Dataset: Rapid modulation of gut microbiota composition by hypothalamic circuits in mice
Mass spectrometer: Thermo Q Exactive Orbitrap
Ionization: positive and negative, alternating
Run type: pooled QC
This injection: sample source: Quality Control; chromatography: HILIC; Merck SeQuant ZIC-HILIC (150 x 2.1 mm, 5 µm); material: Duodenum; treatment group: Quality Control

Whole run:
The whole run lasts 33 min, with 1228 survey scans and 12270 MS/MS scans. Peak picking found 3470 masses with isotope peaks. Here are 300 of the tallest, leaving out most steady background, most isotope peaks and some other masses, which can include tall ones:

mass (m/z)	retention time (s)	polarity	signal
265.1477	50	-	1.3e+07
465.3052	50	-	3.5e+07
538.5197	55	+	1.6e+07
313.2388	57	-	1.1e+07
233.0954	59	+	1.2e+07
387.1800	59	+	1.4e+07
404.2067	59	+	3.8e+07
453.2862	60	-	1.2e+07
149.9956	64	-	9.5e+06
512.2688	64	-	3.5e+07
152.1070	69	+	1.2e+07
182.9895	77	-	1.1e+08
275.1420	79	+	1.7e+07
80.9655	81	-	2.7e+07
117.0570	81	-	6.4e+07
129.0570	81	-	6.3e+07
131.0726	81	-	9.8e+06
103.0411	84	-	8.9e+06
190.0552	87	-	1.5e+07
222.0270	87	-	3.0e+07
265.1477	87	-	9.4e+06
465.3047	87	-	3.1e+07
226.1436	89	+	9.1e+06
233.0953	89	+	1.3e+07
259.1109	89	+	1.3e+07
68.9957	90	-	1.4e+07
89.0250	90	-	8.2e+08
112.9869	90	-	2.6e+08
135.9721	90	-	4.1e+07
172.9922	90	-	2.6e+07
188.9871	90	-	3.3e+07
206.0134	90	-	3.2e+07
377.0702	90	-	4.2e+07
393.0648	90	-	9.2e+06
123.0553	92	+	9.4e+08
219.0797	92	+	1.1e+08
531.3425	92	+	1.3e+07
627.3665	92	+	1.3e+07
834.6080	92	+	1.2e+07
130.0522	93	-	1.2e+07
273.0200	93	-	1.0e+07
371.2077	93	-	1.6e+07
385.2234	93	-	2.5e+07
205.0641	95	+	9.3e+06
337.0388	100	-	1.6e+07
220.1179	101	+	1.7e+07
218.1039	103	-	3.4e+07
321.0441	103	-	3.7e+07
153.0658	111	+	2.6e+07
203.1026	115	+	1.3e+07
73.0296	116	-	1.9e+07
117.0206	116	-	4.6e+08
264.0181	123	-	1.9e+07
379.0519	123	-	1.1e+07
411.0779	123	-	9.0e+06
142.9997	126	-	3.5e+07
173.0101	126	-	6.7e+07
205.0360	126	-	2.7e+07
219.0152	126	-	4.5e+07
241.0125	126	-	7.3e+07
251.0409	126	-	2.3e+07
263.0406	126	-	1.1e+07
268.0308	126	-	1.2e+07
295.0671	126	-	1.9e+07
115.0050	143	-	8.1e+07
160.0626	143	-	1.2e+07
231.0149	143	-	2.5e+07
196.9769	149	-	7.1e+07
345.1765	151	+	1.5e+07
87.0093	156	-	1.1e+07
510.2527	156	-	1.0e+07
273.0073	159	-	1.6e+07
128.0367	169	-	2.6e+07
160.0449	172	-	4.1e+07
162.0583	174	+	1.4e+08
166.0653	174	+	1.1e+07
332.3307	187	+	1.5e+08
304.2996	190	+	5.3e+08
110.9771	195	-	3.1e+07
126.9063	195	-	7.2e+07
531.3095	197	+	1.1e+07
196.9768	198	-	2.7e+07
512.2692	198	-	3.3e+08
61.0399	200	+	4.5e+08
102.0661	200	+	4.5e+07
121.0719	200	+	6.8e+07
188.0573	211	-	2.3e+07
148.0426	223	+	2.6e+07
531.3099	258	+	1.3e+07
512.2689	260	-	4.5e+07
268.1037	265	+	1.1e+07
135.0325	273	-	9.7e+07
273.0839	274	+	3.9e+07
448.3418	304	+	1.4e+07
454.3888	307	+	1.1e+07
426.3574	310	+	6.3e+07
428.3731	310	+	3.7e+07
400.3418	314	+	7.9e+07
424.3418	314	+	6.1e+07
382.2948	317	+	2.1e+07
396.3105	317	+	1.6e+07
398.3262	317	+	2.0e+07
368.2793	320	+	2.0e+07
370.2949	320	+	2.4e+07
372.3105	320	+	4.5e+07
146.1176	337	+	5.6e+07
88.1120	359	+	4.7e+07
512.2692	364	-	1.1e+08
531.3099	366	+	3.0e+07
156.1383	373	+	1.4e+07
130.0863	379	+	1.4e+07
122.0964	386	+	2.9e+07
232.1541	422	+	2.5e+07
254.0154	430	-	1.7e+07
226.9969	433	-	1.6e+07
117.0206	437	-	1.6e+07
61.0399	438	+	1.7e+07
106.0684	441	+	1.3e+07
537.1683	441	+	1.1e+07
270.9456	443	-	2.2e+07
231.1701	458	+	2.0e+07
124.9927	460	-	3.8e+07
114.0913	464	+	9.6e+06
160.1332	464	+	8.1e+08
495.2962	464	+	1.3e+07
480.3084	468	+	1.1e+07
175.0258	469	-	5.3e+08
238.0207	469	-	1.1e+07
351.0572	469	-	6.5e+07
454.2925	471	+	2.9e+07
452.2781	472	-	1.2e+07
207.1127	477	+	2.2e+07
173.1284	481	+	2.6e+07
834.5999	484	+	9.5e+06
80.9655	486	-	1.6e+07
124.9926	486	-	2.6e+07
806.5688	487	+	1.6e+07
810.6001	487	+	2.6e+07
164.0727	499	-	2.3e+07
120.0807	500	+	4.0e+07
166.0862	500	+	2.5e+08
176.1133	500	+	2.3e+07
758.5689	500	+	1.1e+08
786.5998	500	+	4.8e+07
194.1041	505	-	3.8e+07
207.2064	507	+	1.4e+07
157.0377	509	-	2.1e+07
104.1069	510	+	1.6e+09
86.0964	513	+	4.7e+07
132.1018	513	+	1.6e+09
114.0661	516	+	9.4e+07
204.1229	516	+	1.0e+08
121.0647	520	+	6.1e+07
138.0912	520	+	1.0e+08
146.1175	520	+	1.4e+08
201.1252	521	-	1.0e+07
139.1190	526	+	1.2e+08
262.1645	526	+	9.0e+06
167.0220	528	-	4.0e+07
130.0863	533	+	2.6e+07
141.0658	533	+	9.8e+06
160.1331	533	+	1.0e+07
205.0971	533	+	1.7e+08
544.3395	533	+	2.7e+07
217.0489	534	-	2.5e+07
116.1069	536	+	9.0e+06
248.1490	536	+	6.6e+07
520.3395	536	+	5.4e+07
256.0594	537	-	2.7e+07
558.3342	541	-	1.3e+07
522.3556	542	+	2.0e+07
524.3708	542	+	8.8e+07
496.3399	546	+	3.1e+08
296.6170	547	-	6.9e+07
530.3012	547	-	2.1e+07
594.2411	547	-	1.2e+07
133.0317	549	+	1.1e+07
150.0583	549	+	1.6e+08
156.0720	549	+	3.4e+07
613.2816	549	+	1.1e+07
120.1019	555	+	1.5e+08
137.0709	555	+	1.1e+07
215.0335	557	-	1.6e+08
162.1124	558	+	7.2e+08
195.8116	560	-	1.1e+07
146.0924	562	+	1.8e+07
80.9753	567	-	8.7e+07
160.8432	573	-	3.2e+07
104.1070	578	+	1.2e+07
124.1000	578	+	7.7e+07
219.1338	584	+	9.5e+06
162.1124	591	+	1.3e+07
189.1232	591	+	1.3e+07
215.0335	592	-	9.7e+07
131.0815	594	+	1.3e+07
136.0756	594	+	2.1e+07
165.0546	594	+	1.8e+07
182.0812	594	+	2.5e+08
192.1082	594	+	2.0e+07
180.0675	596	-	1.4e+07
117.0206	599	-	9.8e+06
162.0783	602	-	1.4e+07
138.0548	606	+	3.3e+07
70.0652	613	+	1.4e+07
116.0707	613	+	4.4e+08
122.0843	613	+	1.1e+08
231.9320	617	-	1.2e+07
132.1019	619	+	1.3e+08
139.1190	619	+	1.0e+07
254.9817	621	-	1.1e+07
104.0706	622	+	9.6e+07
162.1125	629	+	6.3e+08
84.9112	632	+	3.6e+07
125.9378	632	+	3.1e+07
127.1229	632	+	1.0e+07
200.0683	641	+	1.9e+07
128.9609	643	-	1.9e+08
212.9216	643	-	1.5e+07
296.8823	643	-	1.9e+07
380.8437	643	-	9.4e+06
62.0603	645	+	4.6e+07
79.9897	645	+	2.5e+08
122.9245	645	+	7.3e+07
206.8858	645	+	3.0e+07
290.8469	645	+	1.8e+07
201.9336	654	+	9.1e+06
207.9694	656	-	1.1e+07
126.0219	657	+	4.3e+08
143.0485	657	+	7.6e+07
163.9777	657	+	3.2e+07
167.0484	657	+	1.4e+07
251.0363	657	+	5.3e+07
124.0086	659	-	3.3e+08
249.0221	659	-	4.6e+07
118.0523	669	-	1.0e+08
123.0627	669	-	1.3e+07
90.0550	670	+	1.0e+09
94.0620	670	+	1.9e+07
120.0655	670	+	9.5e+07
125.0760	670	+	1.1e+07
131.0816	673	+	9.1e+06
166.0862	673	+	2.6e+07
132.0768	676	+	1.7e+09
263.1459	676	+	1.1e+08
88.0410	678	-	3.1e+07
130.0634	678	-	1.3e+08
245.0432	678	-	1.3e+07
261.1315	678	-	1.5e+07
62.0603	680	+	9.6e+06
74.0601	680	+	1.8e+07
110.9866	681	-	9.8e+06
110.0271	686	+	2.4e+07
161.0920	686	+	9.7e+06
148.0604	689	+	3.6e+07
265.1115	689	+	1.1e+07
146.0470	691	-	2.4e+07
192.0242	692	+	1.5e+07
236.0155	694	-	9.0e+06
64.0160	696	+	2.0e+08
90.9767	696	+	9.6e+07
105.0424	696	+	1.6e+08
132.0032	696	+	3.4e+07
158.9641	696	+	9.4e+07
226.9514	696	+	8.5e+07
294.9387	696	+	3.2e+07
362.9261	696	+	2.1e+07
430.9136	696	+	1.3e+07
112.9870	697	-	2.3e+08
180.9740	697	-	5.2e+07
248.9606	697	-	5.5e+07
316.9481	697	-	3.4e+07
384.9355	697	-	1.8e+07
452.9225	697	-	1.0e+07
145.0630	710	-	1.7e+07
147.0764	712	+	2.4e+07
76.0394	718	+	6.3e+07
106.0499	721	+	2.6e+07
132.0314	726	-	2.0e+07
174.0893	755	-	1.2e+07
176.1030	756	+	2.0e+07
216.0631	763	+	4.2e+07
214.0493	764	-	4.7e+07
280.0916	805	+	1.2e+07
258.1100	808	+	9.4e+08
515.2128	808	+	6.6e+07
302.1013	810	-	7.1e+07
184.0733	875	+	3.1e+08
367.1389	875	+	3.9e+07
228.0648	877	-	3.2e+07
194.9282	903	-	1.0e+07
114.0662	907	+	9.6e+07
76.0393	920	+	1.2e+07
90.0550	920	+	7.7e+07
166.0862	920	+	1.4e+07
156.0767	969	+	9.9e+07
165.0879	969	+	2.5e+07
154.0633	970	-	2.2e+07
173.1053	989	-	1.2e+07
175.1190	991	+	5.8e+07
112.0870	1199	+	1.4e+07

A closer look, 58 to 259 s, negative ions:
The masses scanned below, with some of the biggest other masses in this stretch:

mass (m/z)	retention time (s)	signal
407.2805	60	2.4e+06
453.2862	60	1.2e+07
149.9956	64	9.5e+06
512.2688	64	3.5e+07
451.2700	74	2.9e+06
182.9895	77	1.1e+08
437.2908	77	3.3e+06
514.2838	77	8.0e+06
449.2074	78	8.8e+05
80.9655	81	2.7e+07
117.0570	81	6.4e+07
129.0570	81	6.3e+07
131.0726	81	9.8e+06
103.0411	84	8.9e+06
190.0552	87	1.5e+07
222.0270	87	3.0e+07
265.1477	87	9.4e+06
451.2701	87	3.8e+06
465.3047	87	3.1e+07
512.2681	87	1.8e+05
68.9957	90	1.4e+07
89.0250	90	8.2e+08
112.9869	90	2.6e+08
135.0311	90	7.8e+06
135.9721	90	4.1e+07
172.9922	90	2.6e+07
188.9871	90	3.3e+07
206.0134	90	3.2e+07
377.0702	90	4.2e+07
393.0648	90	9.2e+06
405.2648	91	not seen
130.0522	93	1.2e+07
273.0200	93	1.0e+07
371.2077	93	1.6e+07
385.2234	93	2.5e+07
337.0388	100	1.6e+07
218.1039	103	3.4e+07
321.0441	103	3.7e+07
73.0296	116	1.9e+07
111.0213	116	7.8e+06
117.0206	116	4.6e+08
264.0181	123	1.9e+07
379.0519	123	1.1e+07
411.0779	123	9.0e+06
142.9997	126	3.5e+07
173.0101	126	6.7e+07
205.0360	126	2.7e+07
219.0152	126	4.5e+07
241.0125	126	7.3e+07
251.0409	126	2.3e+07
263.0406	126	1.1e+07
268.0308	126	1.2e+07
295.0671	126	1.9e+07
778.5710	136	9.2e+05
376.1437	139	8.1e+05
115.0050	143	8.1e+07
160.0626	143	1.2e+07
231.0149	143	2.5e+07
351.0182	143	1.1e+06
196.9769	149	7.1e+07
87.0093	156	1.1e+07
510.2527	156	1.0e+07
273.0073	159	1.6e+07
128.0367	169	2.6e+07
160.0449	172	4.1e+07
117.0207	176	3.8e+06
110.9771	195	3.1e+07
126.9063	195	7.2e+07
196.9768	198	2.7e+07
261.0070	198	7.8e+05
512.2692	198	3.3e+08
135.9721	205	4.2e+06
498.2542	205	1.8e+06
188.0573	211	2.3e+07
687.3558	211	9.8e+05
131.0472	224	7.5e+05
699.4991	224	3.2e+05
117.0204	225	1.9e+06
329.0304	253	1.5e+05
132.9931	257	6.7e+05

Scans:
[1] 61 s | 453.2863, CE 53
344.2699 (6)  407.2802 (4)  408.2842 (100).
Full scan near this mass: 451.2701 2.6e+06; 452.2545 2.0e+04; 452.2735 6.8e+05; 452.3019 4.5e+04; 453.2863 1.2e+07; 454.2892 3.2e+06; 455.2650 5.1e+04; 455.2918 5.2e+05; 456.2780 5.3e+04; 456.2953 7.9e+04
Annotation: Best ion formula, uncertain: C25H41O7-.

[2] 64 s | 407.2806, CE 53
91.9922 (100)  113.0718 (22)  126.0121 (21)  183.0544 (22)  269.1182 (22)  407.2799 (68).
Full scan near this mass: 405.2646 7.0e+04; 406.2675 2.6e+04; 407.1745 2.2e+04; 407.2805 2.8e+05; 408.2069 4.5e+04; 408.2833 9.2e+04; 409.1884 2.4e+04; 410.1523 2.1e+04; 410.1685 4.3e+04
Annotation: Best ion formula, uncertain: C24H39O5-. Another ion of the same compound would help confirm this. Some main peaks are unassigned, so the spectrum may be mixed.

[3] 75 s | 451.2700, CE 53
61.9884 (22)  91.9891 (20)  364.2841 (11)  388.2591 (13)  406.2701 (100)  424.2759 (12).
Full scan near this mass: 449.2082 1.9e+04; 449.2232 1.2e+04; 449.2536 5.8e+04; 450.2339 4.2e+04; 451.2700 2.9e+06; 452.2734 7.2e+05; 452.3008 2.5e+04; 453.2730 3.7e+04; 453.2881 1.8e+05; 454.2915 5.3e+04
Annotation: Best ion formula, uncertain: C25H39O7-.

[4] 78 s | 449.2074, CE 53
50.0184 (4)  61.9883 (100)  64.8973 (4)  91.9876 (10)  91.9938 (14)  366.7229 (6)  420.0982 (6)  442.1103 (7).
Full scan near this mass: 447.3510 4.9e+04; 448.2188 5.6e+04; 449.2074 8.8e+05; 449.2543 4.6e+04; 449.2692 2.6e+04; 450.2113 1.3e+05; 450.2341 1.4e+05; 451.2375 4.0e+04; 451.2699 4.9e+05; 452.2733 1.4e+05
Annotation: Candidate ion formulas, none certain: C18H33N4O7S- 0.11. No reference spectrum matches.

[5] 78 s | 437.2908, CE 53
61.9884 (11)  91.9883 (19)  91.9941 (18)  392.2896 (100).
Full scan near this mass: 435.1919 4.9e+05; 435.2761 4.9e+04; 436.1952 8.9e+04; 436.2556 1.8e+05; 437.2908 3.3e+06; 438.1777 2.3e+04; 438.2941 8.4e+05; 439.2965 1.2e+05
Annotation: Composition C25H41O6-; not identified further. A better scan would help confirm this.

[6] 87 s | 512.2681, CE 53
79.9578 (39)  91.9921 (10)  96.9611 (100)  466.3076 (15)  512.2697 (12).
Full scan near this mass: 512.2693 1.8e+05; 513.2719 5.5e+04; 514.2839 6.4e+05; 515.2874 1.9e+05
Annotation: Likely formula C26H43NO7S ([M-H]-, ion C26H42NO7S-). A better scan would help confirm this. Estimated probability 0.93.
Peak assignments: m/z 96.9611 HO4S-; m/z 512.2697 C26H42NO7S- (precursor)
Possible structures for C26H43NO7S [M-H]- (probability): 0.08 CC(C=CC(=O)NCCS(=O)(=O)O)C1CCC2C3C(O)C(O)C4CC(O)CCC4(C)C3CCC12C; 0.04 CC(CCC(=O)NCCS(=O)(=O)O)C1CCC2C3C(O)C=C4CC(O)CCC4(C)C3CC(O)C12C (in silico); 0.88 none of these

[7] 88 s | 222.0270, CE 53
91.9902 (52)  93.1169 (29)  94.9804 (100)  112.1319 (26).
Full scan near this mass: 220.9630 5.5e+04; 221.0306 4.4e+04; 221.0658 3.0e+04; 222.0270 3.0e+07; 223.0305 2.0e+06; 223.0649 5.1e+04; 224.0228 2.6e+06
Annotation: Likely formula C7H13NO3S2 ([M-H]-, ion C7H12NO3S2-). A better scan would help confirm this. Estimated probability 0.78.
Peak assignments: m/z 94.9804 CH3O3S- (loss of C6H9NS)
Possible structures for C7H13NO3S2 [M-H]- (probability): 0.39 2-acetamido-3-(methylsulfanylmethylsulfanyl)propanoic acid, CSCSCC(NC(C)=O)C(=O)O; 0.03 CCSSCC(NC(C)=O)C(=O)O (in silico); 0.58 none of these

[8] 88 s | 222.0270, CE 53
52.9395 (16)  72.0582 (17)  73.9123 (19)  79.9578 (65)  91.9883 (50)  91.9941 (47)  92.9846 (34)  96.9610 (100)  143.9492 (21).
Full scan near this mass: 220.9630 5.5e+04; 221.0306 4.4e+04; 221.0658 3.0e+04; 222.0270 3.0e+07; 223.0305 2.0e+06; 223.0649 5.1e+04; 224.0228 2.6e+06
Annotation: Reads as inorganic or metal-containing ion. Estimated probability 0.80.

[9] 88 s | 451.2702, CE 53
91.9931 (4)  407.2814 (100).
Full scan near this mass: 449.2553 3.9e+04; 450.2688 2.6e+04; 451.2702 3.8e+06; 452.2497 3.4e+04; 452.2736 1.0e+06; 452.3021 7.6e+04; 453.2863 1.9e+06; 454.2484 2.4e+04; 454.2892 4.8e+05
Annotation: Best ion formula, uncertain: C25H39O7-. Another ion of the same compound would help confirm this. Estimated probability 0.84.
Peak assignments: m/z 407.2814 C24H39O5- (loss of CO2)

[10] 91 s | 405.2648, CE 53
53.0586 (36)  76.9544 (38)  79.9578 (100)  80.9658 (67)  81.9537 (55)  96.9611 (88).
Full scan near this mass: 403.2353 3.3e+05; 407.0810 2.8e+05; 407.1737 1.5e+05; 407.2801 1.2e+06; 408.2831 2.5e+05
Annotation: Best ion formula, uncertain: C24H37O5-. A better scan would help confirm this. Some main peaks are unassigned, so the spectrum may be mixed.

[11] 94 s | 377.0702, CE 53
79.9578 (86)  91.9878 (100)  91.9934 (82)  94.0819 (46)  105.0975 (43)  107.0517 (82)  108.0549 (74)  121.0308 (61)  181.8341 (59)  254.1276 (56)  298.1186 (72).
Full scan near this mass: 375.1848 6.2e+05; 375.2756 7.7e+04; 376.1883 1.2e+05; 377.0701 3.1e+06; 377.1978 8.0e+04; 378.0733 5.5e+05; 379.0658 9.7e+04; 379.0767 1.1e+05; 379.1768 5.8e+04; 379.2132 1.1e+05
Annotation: Composition C18H17O7S-; not identified further. A better scan would help confirm this. Some main peaks are unassigned, so the spectrum may be mixed.

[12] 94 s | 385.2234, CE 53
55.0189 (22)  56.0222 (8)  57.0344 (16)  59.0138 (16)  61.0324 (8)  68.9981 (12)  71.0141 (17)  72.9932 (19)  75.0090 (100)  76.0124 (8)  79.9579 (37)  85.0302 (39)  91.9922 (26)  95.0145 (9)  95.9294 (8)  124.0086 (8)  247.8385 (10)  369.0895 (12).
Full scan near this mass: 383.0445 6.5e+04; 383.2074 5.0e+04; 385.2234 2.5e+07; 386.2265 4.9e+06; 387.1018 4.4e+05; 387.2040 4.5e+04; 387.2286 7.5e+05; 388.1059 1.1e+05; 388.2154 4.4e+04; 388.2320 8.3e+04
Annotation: Best ion formula, uncertain: C20H33O7-. Estimated probability 0.67.
Peak assignments: m/z 55.0189 C3H3O-; m/z 57.0344 C3H5O-; m/z 59.0138 C2H3O2-; m/z 68.9981 C3HO2-; m/z 71.0141 C3H3O2-; m/z 72.9932 C2HO3-; m/z 75.0090 C2H3O3-; m/z 85.0302 C4H5O2-; m/z 95.0145 C5H3O2-

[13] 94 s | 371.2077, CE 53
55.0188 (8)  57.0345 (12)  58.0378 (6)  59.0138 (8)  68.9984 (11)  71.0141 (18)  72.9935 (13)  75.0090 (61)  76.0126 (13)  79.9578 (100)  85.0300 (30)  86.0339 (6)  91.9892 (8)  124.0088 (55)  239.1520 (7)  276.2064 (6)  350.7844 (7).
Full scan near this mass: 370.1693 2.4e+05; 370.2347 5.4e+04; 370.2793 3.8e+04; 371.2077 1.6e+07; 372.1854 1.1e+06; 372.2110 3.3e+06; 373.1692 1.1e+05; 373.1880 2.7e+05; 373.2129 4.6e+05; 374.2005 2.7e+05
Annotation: Best ion formula, uncertain: C19H31O7-. A better scan would help confirm this. Some main peaks are unassigned, so the spectrum may be mixed.

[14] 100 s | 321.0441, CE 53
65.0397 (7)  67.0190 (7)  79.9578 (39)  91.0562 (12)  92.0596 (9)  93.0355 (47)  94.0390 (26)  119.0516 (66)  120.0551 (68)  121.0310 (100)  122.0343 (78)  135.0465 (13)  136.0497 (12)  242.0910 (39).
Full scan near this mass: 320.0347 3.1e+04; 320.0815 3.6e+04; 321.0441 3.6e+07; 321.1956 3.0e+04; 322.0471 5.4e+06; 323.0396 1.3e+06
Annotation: Likely formula C15H14O6S ([M-H]-, ion C15H13O6S-). Some main peaks are unassigned, so the spectrum may be mixed.

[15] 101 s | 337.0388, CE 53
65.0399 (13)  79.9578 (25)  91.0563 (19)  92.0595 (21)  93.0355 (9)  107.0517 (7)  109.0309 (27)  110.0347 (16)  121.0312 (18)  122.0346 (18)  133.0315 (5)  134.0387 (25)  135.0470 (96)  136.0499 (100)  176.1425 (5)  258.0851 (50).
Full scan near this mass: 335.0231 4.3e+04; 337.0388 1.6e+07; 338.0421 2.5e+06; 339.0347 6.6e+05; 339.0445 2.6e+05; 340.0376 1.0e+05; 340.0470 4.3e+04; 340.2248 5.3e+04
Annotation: Composition C15H13O7S-; not identified further. A better scan would help confirm this. Some main peaks are unassigned, so the spectrum may be mixed.

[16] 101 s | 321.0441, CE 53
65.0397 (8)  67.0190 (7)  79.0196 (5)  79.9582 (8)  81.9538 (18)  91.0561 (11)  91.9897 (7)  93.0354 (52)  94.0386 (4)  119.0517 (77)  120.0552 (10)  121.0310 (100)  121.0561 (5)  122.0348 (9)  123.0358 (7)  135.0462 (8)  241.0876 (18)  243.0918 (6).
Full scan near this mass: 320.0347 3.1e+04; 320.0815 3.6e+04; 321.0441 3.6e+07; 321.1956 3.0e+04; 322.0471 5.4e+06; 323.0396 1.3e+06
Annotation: Composition C15H13O6S-; not identified further.

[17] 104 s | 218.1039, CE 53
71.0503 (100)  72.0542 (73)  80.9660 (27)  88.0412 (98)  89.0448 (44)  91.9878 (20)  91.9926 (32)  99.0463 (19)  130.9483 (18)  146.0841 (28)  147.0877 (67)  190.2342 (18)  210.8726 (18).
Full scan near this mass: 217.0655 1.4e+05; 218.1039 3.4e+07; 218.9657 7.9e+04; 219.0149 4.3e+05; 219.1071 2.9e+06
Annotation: Best ion formula, uncertain: C9H16NO5-. A better scan would help confirm this. Some main peaks are unassigned, so the spectrum may be mixed.

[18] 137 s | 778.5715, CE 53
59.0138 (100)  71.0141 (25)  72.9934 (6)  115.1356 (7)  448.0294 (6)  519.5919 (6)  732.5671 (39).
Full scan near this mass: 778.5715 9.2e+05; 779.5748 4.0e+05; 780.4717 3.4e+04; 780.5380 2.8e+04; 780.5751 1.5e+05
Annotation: Best ion formula, uncertain: C41H80NO12-. Estimated probability 0.81.
Peak assignments: m/z 59.0138 C2H3O2-; m/z 71.0141 C3H3O2-; m/z 72.9934 C2HO3-

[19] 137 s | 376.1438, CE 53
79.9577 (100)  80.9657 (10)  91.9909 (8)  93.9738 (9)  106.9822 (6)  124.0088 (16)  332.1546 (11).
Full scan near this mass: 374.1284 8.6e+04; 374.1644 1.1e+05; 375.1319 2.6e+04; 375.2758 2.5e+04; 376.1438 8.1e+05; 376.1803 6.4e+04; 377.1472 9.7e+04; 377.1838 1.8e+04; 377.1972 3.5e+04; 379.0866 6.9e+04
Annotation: Losses from the precursor: CO2 to 332.1546. Candidate ion formulas, none certain: C16H26NO7S- 0.22. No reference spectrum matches.

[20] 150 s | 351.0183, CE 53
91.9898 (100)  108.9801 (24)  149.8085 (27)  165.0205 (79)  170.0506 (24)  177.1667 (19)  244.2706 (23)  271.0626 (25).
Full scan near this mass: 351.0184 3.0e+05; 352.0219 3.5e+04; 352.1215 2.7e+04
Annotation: Composition C15H11O8S-; not identified further. A better scan would help confirm this.

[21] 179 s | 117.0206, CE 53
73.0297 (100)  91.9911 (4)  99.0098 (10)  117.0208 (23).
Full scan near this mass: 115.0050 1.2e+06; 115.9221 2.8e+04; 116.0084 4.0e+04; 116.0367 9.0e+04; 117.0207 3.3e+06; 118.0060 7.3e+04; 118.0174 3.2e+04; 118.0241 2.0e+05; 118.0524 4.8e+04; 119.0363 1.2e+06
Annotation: Losses from the precursor: H2O to 99.0098, CO2 to 73.0297. Small ions: 73.0297 C3H5O2-. Formula: undetermined. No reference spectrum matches.

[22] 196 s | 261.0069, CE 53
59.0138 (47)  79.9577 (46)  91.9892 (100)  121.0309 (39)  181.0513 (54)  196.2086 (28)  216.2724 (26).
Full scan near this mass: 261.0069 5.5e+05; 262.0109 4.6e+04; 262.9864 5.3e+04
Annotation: Likely formula C9H10O7S ([M-H]-, ion C9H9O7S-).

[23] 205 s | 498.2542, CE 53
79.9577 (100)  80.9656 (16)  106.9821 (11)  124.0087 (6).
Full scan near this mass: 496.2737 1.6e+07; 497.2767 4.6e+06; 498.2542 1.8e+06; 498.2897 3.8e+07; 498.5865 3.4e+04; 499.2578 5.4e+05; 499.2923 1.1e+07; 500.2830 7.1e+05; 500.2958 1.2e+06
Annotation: Likely formula C25H41NO7S ([M-H]-, ion C25H40NO7S-). Estimated probability 0.72. The spectrum may be mixed.
Peak assignments: m/z 80.9656 HO3S-
Possible structures for C25H41NO7S [M-H]- (probability): 0.12 CC(CC(=O)NCCS(=O)(=O)O)C1CCC2C3C(=O)CC4CC(O)CCC4(C)C3CC(O)C12C (in silico); 0.88 none of these

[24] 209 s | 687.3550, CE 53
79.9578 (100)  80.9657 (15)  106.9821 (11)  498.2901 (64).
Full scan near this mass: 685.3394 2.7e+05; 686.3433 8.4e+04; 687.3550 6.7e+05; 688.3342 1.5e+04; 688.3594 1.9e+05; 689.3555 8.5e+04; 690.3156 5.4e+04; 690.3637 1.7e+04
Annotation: Candidate ion formulas, none certain: C25H61N4O11P2S- 0.28. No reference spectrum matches.

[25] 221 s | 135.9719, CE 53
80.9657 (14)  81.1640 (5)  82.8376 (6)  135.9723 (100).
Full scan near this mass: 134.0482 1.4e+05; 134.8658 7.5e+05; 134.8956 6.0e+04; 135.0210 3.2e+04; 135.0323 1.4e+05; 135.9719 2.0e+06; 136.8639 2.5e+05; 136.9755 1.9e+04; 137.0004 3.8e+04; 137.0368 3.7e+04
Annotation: Reads as inorganic or metal-containing ion. A better scan would help confirm this. Estimated probability 0.78.

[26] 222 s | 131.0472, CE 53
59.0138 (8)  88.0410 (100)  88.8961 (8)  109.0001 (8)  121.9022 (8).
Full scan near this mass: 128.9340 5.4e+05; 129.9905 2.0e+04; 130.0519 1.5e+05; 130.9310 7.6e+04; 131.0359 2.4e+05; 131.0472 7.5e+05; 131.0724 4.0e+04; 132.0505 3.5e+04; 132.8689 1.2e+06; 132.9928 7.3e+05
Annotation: Losses from the precursor: HNCO to 88.0410. Small ions: 59.0138 C2H3O2-. Formula: undetermined. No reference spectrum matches.

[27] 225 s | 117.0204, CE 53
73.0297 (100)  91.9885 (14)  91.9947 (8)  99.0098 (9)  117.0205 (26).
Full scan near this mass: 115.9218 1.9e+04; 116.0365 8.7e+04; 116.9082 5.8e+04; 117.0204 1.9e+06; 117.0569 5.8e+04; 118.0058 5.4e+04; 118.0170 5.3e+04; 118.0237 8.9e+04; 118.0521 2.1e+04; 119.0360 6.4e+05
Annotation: Losses from the precursor: CO2 to 73.0297. Small ions: 73.0297 C3H5O2-. Formula: undetermined. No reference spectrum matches.

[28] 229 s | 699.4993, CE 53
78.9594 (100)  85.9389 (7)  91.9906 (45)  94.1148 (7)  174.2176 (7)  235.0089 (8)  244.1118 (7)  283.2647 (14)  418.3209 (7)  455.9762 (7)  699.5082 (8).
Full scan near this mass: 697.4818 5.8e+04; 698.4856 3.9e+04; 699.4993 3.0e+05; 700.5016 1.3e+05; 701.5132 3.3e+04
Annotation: Candidate ion formulas, none certain: C38H73N2O5P2- 0.14. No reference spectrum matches.

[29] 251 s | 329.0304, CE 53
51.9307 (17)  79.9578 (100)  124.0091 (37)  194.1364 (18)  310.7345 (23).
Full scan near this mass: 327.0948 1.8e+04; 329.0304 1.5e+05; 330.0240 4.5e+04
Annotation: Reads as inorganic or metal-containing ion. Estimated probability 0.65.

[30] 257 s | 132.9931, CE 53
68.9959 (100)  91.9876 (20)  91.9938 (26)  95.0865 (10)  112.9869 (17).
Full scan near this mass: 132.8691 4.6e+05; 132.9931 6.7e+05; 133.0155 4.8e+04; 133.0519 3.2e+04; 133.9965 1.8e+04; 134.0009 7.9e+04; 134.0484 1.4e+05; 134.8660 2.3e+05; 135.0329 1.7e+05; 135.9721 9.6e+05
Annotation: Losses from the precursor: HF to 112.9869. Formula: undetermined. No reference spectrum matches.

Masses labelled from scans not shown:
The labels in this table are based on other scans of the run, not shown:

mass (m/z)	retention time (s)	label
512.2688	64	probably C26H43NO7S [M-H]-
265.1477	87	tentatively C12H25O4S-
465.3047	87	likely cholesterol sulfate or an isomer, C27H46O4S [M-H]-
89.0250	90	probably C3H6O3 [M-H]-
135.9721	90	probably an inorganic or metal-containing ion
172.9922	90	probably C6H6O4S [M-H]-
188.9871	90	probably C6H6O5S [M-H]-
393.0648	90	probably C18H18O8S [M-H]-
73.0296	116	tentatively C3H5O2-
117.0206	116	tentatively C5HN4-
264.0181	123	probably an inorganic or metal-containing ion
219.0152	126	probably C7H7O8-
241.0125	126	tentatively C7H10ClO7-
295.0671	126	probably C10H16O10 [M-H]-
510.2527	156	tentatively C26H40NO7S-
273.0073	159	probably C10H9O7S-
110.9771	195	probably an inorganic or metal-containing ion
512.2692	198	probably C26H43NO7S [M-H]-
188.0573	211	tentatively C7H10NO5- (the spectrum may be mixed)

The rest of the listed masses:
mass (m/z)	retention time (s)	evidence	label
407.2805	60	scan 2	tentatively C24H39O5- (the spectrum may be mixed)
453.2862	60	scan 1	tentatively C25H41O7-
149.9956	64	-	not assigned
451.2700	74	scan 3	tentatively C25H39O7-
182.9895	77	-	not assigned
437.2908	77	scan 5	probably C25H41O6-
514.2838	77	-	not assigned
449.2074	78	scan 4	not assigned
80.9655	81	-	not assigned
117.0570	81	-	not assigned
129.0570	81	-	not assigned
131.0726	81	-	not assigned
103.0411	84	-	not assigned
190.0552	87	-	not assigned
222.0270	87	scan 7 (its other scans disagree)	probably C7H13NO3S2 [M-H]-
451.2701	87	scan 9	tentatively C25H39O7-
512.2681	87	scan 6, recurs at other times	probably C26H43NO7S [M-H]- (perhaps background, or a peak's tail)
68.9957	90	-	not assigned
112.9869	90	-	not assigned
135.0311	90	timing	probably [M+HCOO]- of the molecule that gives 89.0250 (C3H6O3)
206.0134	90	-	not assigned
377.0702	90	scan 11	probably C18H17O7S- (the spectrum may be mixed)
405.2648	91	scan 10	tentatively C24H37O5- (the spectrum may be mixed) (not in the survey scan, so doubtful)
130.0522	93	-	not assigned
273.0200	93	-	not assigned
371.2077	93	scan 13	tentatively C19H31O7- (the spectrum may be mixed)
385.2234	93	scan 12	tentatively C20H33O7-
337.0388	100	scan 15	probably C15H13O7S- (the spectrum may be mixed)
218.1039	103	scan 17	tentatively C9H16NO5- (the spectrum may be mixed)
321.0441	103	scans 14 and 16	probably C15H14O6S [M-H]- (the spectrum may be mixed)
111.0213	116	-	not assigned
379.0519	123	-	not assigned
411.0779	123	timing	probably [2M-H]- of the molecule that gives 241.0125 (tentatively C7H10O7)
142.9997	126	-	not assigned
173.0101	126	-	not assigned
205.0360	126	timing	probably [M-H]- of the molecule that gives 241.0125 (tentatively C7H10O7)
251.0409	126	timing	probably [M+HCOO]- of the molecule that gives 241.0125 (tentatively C7H10O7)
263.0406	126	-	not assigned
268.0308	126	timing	probably [M+NO3]- of the molecule that gives 241.0125 (tentatively C7H10O7)
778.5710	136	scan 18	tentatively C41H80NO12-
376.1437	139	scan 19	not assigned
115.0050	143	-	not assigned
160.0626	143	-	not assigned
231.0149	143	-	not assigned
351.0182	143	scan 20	probably C15H11O8S-
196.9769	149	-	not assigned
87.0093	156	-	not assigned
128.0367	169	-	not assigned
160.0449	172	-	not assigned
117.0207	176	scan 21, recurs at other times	not assigned (perhaps background, or a peak's tail)
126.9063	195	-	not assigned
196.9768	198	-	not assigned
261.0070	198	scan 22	probably C9H10O7S [M-H]-
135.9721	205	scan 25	probably an inorganic or metal-containing ion
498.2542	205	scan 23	probably C25H41NO7S [M-H]- (the spectrum may be mixed)
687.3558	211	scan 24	not assigned
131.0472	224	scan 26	not assigned
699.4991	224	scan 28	not assigned
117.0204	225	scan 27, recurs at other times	not assigned (perhaps background, or a peak's tail)
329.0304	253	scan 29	probably an inorganic or metal-containing ion
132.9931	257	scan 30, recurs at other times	not assigned (perhaps background, or a peak's tail)

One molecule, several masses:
- At 90 s, 2 masses probably come from one molecule, C3H6O3: 89.0250 [M-H]- and 135.0311 [M+HCOO]-.
- At 126 s, 5 masses probably come from one molecule, C7H10O7: 241.0125 [M+Cl]-, 205.0360 [M-H]-, 251.0409 [M+HCOO]-, 268.0308 [M+NO3]- and 411.0779 [2M-H]-.